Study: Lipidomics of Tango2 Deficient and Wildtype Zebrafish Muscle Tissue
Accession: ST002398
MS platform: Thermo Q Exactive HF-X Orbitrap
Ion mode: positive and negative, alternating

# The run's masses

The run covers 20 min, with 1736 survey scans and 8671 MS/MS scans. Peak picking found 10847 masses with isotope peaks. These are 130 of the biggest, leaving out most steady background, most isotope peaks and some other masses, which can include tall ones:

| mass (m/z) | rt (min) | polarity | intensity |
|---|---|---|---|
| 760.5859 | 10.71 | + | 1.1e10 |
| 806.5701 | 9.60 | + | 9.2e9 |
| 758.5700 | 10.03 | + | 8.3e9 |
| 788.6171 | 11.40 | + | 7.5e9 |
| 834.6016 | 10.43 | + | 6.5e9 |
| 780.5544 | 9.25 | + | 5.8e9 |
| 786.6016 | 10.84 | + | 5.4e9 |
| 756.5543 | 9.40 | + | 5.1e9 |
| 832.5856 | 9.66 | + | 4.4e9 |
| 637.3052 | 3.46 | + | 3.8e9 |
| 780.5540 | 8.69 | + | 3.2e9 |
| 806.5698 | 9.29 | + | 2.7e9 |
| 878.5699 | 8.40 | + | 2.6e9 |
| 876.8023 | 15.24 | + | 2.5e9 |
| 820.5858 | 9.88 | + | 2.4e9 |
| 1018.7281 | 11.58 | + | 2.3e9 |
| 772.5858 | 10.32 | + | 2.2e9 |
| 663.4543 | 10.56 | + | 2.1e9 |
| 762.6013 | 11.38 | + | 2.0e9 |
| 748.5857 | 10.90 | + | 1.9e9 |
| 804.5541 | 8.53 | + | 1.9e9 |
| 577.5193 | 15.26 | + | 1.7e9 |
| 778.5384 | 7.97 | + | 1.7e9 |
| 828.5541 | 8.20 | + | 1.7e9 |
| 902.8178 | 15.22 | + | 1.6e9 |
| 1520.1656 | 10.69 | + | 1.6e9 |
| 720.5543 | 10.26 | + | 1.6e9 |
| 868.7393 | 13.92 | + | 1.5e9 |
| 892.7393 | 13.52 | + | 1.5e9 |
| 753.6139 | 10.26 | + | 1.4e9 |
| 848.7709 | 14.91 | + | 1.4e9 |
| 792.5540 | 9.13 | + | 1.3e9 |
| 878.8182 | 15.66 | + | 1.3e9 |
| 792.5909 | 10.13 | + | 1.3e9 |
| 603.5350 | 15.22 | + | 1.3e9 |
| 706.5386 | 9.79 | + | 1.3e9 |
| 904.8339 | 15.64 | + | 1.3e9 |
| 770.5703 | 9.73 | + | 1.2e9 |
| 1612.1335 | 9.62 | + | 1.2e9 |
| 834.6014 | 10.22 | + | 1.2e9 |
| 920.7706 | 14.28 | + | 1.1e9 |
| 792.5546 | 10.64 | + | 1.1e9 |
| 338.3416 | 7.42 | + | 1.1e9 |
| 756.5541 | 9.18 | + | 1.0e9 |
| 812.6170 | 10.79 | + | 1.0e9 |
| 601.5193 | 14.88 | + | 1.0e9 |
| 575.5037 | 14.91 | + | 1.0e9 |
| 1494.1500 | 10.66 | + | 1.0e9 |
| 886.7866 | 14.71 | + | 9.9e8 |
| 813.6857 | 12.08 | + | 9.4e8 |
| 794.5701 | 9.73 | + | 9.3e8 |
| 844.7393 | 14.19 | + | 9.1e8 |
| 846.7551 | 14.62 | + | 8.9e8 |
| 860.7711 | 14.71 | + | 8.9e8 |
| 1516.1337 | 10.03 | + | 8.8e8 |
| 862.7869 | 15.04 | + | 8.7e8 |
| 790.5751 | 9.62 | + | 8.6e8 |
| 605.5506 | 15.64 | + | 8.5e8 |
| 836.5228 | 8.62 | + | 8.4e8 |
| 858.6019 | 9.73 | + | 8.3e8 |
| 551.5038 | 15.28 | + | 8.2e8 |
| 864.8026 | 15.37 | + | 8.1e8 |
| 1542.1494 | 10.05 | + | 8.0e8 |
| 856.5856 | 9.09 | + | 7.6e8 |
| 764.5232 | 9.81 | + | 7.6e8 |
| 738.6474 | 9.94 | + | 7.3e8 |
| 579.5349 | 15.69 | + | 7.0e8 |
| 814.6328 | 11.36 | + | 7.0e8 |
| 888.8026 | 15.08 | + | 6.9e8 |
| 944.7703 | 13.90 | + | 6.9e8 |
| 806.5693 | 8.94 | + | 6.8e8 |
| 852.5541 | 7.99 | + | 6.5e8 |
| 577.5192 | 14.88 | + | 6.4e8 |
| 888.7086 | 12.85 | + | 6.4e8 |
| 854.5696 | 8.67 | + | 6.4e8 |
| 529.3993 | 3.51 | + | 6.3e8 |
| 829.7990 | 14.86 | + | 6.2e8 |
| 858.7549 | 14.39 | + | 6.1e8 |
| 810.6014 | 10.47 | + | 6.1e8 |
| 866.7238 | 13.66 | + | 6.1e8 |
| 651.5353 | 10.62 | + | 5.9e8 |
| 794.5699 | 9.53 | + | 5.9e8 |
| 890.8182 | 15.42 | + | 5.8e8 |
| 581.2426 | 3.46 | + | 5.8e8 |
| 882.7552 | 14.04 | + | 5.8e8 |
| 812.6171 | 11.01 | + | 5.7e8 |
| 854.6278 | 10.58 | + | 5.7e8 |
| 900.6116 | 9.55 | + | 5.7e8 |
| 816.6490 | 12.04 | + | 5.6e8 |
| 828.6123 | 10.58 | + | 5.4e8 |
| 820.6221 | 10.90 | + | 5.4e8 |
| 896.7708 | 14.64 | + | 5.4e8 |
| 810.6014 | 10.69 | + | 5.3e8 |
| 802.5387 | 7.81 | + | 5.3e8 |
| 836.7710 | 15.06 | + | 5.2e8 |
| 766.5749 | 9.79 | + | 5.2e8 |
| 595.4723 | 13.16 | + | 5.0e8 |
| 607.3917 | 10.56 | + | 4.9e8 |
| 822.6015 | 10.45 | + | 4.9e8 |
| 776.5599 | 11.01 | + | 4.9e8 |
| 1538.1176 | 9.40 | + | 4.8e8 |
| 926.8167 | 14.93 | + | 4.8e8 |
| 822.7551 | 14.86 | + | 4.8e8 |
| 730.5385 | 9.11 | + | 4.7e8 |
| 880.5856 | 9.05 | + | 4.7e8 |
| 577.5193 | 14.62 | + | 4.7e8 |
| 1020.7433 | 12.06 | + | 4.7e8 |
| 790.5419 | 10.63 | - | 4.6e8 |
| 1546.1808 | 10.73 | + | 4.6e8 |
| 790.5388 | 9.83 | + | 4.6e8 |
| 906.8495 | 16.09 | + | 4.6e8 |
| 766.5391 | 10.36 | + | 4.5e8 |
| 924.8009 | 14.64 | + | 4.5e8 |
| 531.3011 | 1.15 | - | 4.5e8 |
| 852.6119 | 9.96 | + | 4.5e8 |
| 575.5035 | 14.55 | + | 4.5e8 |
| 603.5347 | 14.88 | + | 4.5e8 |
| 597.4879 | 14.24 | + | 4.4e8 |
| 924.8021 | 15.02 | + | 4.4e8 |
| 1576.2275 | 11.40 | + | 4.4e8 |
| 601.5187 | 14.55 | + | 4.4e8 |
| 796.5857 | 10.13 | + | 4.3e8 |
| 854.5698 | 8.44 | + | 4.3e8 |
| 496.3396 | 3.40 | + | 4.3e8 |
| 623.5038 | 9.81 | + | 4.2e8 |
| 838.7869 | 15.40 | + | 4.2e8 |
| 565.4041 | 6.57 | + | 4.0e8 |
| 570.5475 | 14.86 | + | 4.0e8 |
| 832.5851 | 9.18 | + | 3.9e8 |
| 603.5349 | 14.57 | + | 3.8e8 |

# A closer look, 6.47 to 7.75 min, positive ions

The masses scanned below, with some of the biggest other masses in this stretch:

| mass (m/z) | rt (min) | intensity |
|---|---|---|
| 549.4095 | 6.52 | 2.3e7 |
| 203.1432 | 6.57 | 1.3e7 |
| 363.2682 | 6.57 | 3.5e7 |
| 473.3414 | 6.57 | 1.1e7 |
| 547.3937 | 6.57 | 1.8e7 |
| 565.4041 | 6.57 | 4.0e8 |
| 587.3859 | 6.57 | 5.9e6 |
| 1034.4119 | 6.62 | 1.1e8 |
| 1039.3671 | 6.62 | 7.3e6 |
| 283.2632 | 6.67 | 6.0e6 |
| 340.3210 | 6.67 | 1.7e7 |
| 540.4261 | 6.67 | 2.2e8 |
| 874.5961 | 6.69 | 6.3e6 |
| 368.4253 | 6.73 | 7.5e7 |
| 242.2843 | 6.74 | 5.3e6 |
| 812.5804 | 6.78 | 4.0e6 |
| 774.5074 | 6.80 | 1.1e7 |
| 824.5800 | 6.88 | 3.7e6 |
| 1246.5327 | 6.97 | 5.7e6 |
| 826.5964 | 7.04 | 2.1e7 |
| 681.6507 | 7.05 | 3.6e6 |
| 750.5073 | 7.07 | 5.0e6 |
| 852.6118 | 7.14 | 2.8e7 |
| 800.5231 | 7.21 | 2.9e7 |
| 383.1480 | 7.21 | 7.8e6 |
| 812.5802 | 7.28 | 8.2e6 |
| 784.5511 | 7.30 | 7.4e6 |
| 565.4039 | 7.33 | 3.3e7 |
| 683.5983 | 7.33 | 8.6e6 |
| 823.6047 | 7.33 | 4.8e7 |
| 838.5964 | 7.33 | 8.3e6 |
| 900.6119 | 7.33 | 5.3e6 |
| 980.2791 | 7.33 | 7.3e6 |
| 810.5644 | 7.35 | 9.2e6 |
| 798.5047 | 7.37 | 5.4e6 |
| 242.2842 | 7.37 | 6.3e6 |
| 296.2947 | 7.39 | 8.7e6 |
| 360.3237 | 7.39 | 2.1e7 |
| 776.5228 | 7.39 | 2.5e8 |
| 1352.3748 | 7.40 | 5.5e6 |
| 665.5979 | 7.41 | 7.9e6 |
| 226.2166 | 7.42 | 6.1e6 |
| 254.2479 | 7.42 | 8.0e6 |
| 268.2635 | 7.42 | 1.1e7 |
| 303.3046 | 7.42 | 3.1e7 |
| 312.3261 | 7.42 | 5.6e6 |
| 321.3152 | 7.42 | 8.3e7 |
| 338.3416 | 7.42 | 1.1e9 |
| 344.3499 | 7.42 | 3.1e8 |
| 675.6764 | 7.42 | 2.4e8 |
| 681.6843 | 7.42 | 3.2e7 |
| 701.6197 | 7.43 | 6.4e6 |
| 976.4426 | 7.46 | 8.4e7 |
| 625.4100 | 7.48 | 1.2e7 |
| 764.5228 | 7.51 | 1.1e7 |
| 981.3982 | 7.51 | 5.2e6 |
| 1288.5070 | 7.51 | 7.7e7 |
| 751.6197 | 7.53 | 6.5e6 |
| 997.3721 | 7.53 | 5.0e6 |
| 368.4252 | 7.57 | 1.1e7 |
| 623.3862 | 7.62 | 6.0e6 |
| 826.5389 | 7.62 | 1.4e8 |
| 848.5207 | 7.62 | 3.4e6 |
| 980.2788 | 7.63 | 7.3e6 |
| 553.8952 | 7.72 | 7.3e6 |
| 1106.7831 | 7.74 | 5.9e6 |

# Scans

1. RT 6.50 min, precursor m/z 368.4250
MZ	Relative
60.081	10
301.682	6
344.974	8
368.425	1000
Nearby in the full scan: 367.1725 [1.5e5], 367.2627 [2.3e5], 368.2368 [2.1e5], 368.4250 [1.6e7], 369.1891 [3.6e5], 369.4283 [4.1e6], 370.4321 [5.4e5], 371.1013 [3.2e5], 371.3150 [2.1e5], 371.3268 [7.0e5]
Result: Tentative composition C25H54N+. A better scan would help confirm this.

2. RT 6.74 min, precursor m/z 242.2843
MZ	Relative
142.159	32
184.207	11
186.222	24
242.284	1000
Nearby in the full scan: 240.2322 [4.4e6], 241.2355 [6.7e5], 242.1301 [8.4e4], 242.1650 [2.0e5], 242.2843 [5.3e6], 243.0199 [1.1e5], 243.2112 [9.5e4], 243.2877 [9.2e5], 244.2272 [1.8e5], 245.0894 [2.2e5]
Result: [M]+ of C16H36N; best candidate, uncertain: Tetrabutylammonium, CCCC[N+](CCCC)(CCCC)CCCC. Class: Organonitrogen compounds.
Annotated peaks: 242.284: precursor; 186.222: C12H28N+; 184.207: C12H26N+; 142.159: C9H20N+
Structure candidates for C16H36N [M]+, most likely first: 54% Tetrabutylammonium, CCCC[N+](CCCC)(CCCC)CCCC; 46% something else

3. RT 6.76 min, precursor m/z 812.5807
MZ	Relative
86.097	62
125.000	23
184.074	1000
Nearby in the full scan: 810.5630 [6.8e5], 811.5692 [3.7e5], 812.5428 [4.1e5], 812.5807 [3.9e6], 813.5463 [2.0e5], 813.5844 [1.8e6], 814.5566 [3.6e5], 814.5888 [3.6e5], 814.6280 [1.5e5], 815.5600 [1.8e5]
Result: Tentative composition C45H83NO9P+.
Annotated peaks: 184.074: C5H15NO4P+; 86.097: C5H12N+

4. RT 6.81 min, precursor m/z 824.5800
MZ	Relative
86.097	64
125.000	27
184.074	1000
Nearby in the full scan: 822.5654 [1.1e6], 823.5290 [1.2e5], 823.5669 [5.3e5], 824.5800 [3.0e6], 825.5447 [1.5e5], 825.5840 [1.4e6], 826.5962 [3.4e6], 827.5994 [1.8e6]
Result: [M+H]+ of PC 38:5;O, C46H82NO9P.
Annotated peaks: 184.074: C5H15NO4P+; 86.097: C5H12N+

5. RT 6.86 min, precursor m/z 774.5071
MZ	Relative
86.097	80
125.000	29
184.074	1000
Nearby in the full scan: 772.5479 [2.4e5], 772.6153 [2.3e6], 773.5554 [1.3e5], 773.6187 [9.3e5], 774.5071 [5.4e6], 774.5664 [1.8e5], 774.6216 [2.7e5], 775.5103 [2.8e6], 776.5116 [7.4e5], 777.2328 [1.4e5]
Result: Fragments are those of a phosphatidylcholine. Mass fits PC 36:8, C44H72NO8P, as [M+H]+.
Annotated peaks: 184.074: C5H15NO4P+; 86.097: C5H12N+

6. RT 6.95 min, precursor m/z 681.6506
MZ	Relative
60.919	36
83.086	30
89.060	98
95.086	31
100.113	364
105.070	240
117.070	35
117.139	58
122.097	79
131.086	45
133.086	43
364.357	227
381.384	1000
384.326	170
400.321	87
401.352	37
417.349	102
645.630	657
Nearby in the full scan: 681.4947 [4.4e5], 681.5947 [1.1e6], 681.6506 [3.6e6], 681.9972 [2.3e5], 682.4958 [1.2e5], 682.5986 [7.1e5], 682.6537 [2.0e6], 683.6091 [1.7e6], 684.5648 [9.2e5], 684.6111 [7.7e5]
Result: C42H85N2O4+; most likely C42H84N2O4 as [M+H]+. No structure assigned. Class: Fatty Acyls.
Annotated peaks: 645.630: C42H81N2O2+; 381.384: C24H49N2O+; 131.086: C10H11+; 122.097: C8H12N+; 117.139: C6H17N2+; 105.070: C8H9+; 100.113: C6H14N+

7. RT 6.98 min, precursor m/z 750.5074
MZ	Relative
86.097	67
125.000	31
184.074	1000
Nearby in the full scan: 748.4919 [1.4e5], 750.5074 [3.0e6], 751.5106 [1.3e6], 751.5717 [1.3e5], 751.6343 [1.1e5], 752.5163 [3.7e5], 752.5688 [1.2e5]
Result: C42H73NO8P+; most likely C42H72NO8P as [M+H]+. No structure assigned.
Annotated peaks: 184.074: C5H15NO4P+; 86.097: C5H12N+

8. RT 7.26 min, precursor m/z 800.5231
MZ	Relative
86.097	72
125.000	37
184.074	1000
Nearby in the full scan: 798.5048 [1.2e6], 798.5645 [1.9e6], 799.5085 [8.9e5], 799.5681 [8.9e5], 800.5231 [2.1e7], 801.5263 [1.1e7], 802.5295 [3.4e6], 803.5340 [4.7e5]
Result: C46H75NO8P+; most likely C46H74NO8P as [M+H]+. No structure assigned. Class: Glycerophospholipids.
Annotated peaks: 184.074: C5H15NO4P+; 86.097: C5H12N+

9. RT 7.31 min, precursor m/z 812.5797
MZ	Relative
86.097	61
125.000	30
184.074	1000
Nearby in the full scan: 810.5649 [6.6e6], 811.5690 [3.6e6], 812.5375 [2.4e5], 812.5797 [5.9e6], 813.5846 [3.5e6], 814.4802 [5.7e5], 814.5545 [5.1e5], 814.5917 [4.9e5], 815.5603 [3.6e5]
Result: Tentative composition C45H83NO9P+.
Annotated peaks: 184.074: C5H15NO4P+; 86.097: C5H12N+

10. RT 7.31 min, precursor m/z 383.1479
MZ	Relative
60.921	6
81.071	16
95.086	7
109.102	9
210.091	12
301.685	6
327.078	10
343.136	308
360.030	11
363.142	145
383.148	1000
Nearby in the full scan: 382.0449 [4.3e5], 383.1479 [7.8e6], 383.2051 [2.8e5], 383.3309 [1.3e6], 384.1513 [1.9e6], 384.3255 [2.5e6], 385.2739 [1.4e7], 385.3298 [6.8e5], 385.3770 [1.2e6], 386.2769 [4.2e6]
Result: Neutral losses: HF to 363.142. By mass alone: 81.071 C6H9+.

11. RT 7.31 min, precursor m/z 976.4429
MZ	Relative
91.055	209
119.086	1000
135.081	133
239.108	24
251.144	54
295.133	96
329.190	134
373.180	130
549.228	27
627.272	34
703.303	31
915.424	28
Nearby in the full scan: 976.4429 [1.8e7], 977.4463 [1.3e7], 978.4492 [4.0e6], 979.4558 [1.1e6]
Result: By mass alone: 135.081 C9H11O+, 119.086 C9H11+, 91.055 C7H7+.

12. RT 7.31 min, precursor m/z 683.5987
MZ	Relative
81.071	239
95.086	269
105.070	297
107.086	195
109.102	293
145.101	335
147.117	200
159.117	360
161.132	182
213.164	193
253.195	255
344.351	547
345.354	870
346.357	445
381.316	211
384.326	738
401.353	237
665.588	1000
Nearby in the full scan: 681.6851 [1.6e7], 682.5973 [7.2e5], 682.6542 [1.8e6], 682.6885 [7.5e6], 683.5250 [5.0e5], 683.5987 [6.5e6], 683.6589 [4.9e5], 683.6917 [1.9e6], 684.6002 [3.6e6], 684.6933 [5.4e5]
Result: Ion C45H79O4+; neutral C45H78O4, RDBE 7; structure open.
Annotated peaks: 665.588: C45H77O3+; 381.316: C27H41O+; 345.354: C25H45+; 253.195: C19H25+; 213.164: C16H21+; 161.132: C12H17+; 159.117: C12H15+; 147.117: C11H15+; 145.101: C11H13+; 109.102: C8H13+; 107.086: C8H11+; 105.070: C8H9+; 95.086: C7H11+; 81.071: C6H9+

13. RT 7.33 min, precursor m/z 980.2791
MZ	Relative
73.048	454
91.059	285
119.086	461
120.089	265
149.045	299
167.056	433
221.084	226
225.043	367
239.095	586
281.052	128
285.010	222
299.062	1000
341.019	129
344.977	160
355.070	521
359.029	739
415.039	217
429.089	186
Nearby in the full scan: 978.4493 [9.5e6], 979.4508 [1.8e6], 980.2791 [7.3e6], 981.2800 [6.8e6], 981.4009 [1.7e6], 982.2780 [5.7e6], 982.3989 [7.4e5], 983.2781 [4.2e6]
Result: By mass alone: 149.045 C5H9O5+, 119.086 C9H11+.

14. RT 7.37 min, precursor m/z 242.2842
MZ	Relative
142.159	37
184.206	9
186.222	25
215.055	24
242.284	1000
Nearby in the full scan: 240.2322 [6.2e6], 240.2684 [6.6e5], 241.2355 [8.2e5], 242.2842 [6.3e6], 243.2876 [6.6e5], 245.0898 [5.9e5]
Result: Tentatively Tetrabutylammonium, CCCC[N+](CCCC)(CCCC)CCCC or a related isomer (C16H36N, [M]+). Class: Organonitrogen compounds.
Annotated peaks: 242.284: precursor; 186.222: C12H28N+; 184.206: C12H26N+; 142.159: C9H20N+
Structure candidates for C16H36N [M]+, most likely first: 36% Tetrabutylammonium, CCCC[N+](CCCC)(CCCC)CCCC; 64% something else

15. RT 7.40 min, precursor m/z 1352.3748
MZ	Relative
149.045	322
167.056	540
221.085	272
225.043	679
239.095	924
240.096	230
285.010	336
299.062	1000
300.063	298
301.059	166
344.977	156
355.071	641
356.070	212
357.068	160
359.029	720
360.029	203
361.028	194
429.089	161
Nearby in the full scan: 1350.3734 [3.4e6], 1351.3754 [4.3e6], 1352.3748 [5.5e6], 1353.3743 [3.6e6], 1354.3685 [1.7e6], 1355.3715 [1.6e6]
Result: By mass alone: 149.045 C5H9O5+.

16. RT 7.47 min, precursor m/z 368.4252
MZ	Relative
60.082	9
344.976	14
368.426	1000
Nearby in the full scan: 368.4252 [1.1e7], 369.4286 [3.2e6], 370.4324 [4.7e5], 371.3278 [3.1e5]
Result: Tentative composition C25H54N+.

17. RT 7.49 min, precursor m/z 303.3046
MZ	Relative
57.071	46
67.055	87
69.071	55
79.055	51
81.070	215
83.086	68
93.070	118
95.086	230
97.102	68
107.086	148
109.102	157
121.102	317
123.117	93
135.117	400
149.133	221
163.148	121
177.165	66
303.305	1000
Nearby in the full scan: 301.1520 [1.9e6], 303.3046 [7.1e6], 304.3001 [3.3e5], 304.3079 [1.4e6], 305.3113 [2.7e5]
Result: Composition C22H39+; not identified further.
Annotated peaks: 303.305: precursor; 177.165: C13H21+; 163.148: C12H19+; 149.133: C11H17+; 135.117: C10H15+; 123.117: C9H15+; 121.102: C9H13+; 109.102: C8H13+; 107.086: C8H11+; 97.102: C7H13+; 95.086: C7H11+; 93.070: C7H9+; 83.086: C6H11+; 81.070: C6H9+; 79.055: C6H7+; 69.071: C5H9+; 67.055: C5H7+; 57.071: C4H9+

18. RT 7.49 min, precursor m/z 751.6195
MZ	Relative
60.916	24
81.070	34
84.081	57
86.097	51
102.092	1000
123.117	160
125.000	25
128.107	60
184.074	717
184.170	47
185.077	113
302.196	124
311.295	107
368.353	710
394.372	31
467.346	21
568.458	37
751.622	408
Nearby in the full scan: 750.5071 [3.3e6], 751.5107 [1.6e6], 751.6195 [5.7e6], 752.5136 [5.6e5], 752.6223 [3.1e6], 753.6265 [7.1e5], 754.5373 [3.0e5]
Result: By mass alone: 123.117 C9H15+, 102.092 C5H12NO+, 86.097 C5H12N+, 84.081 C5H10N+.

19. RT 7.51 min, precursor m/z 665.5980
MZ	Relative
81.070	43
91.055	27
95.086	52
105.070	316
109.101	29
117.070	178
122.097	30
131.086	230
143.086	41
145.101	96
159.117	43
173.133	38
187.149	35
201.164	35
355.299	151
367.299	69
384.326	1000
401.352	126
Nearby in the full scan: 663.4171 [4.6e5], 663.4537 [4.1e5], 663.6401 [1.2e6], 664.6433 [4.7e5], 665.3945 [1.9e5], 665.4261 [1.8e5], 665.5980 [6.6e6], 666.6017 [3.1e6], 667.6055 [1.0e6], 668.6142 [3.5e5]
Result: Tentative composition C44H77N2O2+.
Annotated peaks: 384.326: C26H42NO+; 159.117: C12H15+; 145.101: C11H13+; 143.086: C11H11+; 131.086: C10H11+; 117.070: C9H9+; 105.070: C8H9+; 95.086: C7H11+; 81.070: C6H9+
Structure candidates for C44H76N2O2 [M+H]+, most likely first: 10% CCCCCCCCC=CCCCCCCCC(=O)NCc1cccc(CNC(=O)CCCCCCCC=CCCCCCCCC)c1; 5% CCCCCCCCC=CCCCCCCCC(=O)NCc1ccc(CNC(=O)CCCCCCCC=CCCCCCCCC)cc1; 85% something else

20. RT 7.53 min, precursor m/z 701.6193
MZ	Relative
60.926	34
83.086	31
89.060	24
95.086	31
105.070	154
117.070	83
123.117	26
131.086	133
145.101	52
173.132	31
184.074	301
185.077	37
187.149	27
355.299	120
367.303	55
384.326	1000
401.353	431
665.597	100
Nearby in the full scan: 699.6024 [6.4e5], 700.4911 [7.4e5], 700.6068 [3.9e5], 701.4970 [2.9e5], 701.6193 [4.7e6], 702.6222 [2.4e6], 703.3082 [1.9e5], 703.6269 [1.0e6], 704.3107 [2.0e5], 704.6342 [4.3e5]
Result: By mass alone: 145.101 C11H13+, 131.086 C10H11+, 117.070 C9H9+, 105.070 C8H9+.

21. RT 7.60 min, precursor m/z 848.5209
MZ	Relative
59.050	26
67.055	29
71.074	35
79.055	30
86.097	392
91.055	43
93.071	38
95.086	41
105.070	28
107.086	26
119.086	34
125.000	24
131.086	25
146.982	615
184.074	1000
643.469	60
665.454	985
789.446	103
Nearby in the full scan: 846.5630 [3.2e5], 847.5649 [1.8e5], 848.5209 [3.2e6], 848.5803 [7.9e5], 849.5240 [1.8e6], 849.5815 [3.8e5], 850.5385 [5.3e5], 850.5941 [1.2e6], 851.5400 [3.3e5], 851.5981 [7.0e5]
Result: Composition C48H76NNaO8P+; not identified further. Class: Glycerophospholipids.
Annotated peaks: 146.982: C2H5NaO4P+; 95.086: C7H11+; 91.055: C7H7+; 86.097: C5H12N+

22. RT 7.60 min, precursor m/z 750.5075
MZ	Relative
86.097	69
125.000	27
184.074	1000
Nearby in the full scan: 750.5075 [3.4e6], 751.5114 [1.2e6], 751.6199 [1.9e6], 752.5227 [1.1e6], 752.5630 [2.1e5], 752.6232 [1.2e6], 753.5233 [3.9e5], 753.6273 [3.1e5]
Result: PC 34:6, C42H72NO8P, [M+H]+; phosphatidylcholine by its class-specific fragments.
Annotated peaks: 184.074: C5H15NO4P+; 86.097: C5H12N+

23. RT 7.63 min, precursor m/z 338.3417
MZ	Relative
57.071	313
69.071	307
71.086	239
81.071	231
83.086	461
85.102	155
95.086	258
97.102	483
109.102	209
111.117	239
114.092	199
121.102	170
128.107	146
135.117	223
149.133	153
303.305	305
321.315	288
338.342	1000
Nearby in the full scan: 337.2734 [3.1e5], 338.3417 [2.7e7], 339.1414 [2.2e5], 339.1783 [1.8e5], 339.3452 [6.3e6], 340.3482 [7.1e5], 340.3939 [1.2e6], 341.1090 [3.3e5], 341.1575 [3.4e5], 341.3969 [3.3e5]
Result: C22H44NO+; most likely C22H43NO as [M+H]+. No structure assigned.
Annotated peaks: 338.342: precursor; 321.315: C22H41O+; 303.305: C22H39+; 149.133: C11H17+; 135.117: C10H15+; 128.107: C7H14NO+; 121.102: C9H13+; 114.092: C6H12NO+; 111.117: C8H15+; 109.102: C8H13+; 97.102: C7H13+; 95.086: C7H11+; 85.102: C6H13+; 83.086: C6H11+; 81.071: C6H9+; 71.086: C5H11+; 69.071: C5H9+; 57.071: C4H9+

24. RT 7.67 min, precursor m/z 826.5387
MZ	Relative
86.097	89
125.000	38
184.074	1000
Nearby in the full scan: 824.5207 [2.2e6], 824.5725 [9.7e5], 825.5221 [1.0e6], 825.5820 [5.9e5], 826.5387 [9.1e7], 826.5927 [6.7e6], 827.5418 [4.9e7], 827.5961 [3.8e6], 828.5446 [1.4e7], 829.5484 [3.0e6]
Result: [M+H]+ of PC 40:10, C48H76NO8P.
Annotated peaks: 184.074: C5H15NO4P+; 86.097: C5H12N+

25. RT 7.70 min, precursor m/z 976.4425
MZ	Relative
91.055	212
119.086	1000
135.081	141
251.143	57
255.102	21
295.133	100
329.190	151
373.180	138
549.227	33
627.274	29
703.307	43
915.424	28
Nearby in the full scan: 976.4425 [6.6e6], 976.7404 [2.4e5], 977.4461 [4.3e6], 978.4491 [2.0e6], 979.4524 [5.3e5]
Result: By mass alone: 119.086 C9H11+, 91.055 C7H7+.

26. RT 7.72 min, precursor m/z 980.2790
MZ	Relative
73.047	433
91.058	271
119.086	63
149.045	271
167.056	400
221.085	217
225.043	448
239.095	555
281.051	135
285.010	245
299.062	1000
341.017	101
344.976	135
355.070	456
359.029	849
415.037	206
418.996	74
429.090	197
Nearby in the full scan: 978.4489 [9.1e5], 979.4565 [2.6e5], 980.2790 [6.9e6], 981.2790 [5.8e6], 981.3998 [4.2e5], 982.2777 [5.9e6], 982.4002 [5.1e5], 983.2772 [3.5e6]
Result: By mass alone: 149.045 C5H9O5+, 119.086 C9H11+.

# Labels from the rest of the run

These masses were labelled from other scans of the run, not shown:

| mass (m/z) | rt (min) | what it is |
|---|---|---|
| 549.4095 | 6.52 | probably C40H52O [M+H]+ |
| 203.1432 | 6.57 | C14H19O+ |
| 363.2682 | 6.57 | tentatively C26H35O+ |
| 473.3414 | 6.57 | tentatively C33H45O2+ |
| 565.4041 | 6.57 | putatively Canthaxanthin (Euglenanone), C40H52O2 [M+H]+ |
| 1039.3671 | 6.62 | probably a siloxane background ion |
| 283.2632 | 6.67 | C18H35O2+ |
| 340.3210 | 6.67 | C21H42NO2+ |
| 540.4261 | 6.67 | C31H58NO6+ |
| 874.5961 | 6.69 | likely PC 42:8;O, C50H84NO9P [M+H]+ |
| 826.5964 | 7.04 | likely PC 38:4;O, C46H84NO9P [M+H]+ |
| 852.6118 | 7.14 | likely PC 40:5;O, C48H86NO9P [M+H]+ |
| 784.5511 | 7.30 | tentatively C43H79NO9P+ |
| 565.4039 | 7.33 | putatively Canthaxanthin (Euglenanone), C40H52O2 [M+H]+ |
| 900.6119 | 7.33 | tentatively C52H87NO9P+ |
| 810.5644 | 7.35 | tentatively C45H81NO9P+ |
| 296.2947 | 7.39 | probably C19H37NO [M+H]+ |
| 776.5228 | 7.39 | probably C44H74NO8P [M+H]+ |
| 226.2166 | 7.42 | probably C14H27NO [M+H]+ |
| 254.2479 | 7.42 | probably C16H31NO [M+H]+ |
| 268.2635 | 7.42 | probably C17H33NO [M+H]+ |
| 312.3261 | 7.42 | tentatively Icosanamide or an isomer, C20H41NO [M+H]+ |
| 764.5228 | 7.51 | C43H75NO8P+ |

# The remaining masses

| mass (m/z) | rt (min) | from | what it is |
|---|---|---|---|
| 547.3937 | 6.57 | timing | probably [M+H-H2O]+ of the molecule that gives 565.4041 (putatively Canthaxanthin (Euglenanone)) |
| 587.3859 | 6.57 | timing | probably [M+Na]+ of the molecule that gives 565.4041 (putatively Canthaxanthin (Euglenanone)) |
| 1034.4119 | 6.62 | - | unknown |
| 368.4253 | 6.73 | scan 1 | tentatively C25H54N+ |
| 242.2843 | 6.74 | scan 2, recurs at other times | tentatively Tetrabutylammonium, C16H36N [M]+, usually a lab contaminant (perhaps background, or a peak's tail) |
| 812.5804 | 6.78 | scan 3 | tentatively C45H83NO9P+ |
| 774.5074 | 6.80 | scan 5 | PC 36:8, C44H72NO8P [M+H]+ |
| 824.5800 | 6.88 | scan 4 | PC 38:5;O, C46H82NO9P [M+H]+ |
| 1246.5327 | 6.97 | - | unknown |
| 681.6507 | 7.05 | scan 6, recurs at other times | probably C42H84N2O4 [M+H]+ (perhaps background, or a peak's tail) |
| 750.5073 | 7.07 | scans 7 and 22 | PC 34:6, C42H72NO8P [M+H]+ |
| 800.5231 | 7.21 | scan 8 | probably C46H74NO8P [M+H]+ |
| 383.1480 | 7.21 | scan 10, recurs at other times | unknown (perhaps background, or a peak's tail) |
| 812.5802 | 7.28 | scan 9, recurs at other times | tentatively C45H83NO9P+ (perhaps background, or a peak's tail) |
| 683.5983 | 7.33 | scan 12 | C45H79O4+ |
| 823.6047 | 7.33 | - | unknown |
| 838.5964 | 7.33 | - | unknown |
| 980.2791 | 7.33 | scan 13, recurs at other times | unknown (perhaps background, or a peak's tail) |
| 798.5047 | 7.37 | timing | probably [M+Na]+ of the molecule that gives 776.5228 (C44H74NO8P) |
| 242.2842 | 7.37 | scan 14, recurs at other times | tentatively Tetrabutylammonium or an isomer, C16H36N [M]+, usually a lab contaminant (perhaps background, or a peak's tail) |
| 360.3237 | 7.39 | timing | probably [M+Na]+ of the molecule that gives 338.3416 (C22H43NO) |
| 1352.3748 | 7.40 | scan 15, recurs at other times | unknown (perhaps background, or a peak's tail) |
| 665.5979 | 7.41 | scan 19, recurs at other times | tentatively C44H77N2O2+ (perhaps background, or a peak's tail) |
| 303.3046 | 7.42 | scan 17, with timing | C22H39+, probably an in-source fragment of the molecule that gives 338.3416 (C22H43NO) |
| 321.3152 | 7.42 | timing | probably [M+H-NH3]+ of the molecule that gives 338.3416 (C22H43NO) |
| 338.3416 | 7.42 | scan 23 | probably C22H43NO [M+H]+ |
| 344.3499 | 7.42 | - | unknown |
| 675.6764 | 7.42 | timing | probably [2M+H]+ of the molecule that gives 338.3416 (C22H43NO) |
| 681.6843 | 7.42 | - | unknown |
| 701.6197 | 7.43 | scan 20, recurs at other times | unknown (perhaps background, or a peak's tail) |
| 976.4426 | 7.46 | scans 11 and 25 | unknown |
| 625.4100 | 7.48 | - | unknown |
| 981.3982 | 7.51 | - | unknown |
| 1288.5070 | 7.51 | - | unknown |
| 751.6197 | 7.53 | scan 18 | unknown |
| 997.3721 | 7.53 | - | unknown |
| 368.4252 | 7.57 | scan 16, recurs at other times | tentatively C25H54N+ (perhaps background, or a peak's tail) |
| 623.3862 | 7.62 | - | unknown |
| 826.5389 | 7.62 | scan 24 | PC 40:10, C48H76NO8P [M+H]+ |
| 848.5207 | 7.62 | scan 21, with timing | probably [M+Na]+ of the molecule that gives 826.5389 (PC 40:10) |
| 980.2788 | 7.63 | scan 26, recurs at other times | unknown (perhaps background, or a peak's tail) |
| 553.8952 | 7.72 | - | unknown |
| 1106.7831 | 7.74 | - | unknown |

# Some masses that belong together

- At 6.57 min, 3 masses probably come from one molecule, putatively Canthaxanthin (Euglenanone) (C40H52O2): 565.4041 [M+H]+, 587.3859 [M+Na]+ and 547.3937 [M+H-H2O]+.
- At 7.39 min, 2 masses probably come from one molecule, C44H74NO8P: 776.5228 [M+H]+ and 798.5047 [M+Na]+.
- At 7.42 min, 5 masses probably come from one molecule, C22H43NO: 338.3416 [M+H]+, 360.3237 [M+Na]+, 675.6764 [2M+H]+, 321.3152 [M+H-NH3]+ and 303.3046 fragment.
- At 7.62 min, 2 masses probably come from one molecule, PC 40:10 (C48H76NO8P): 826.5389 [M+H]+ and 848.5207 [M+Na]+.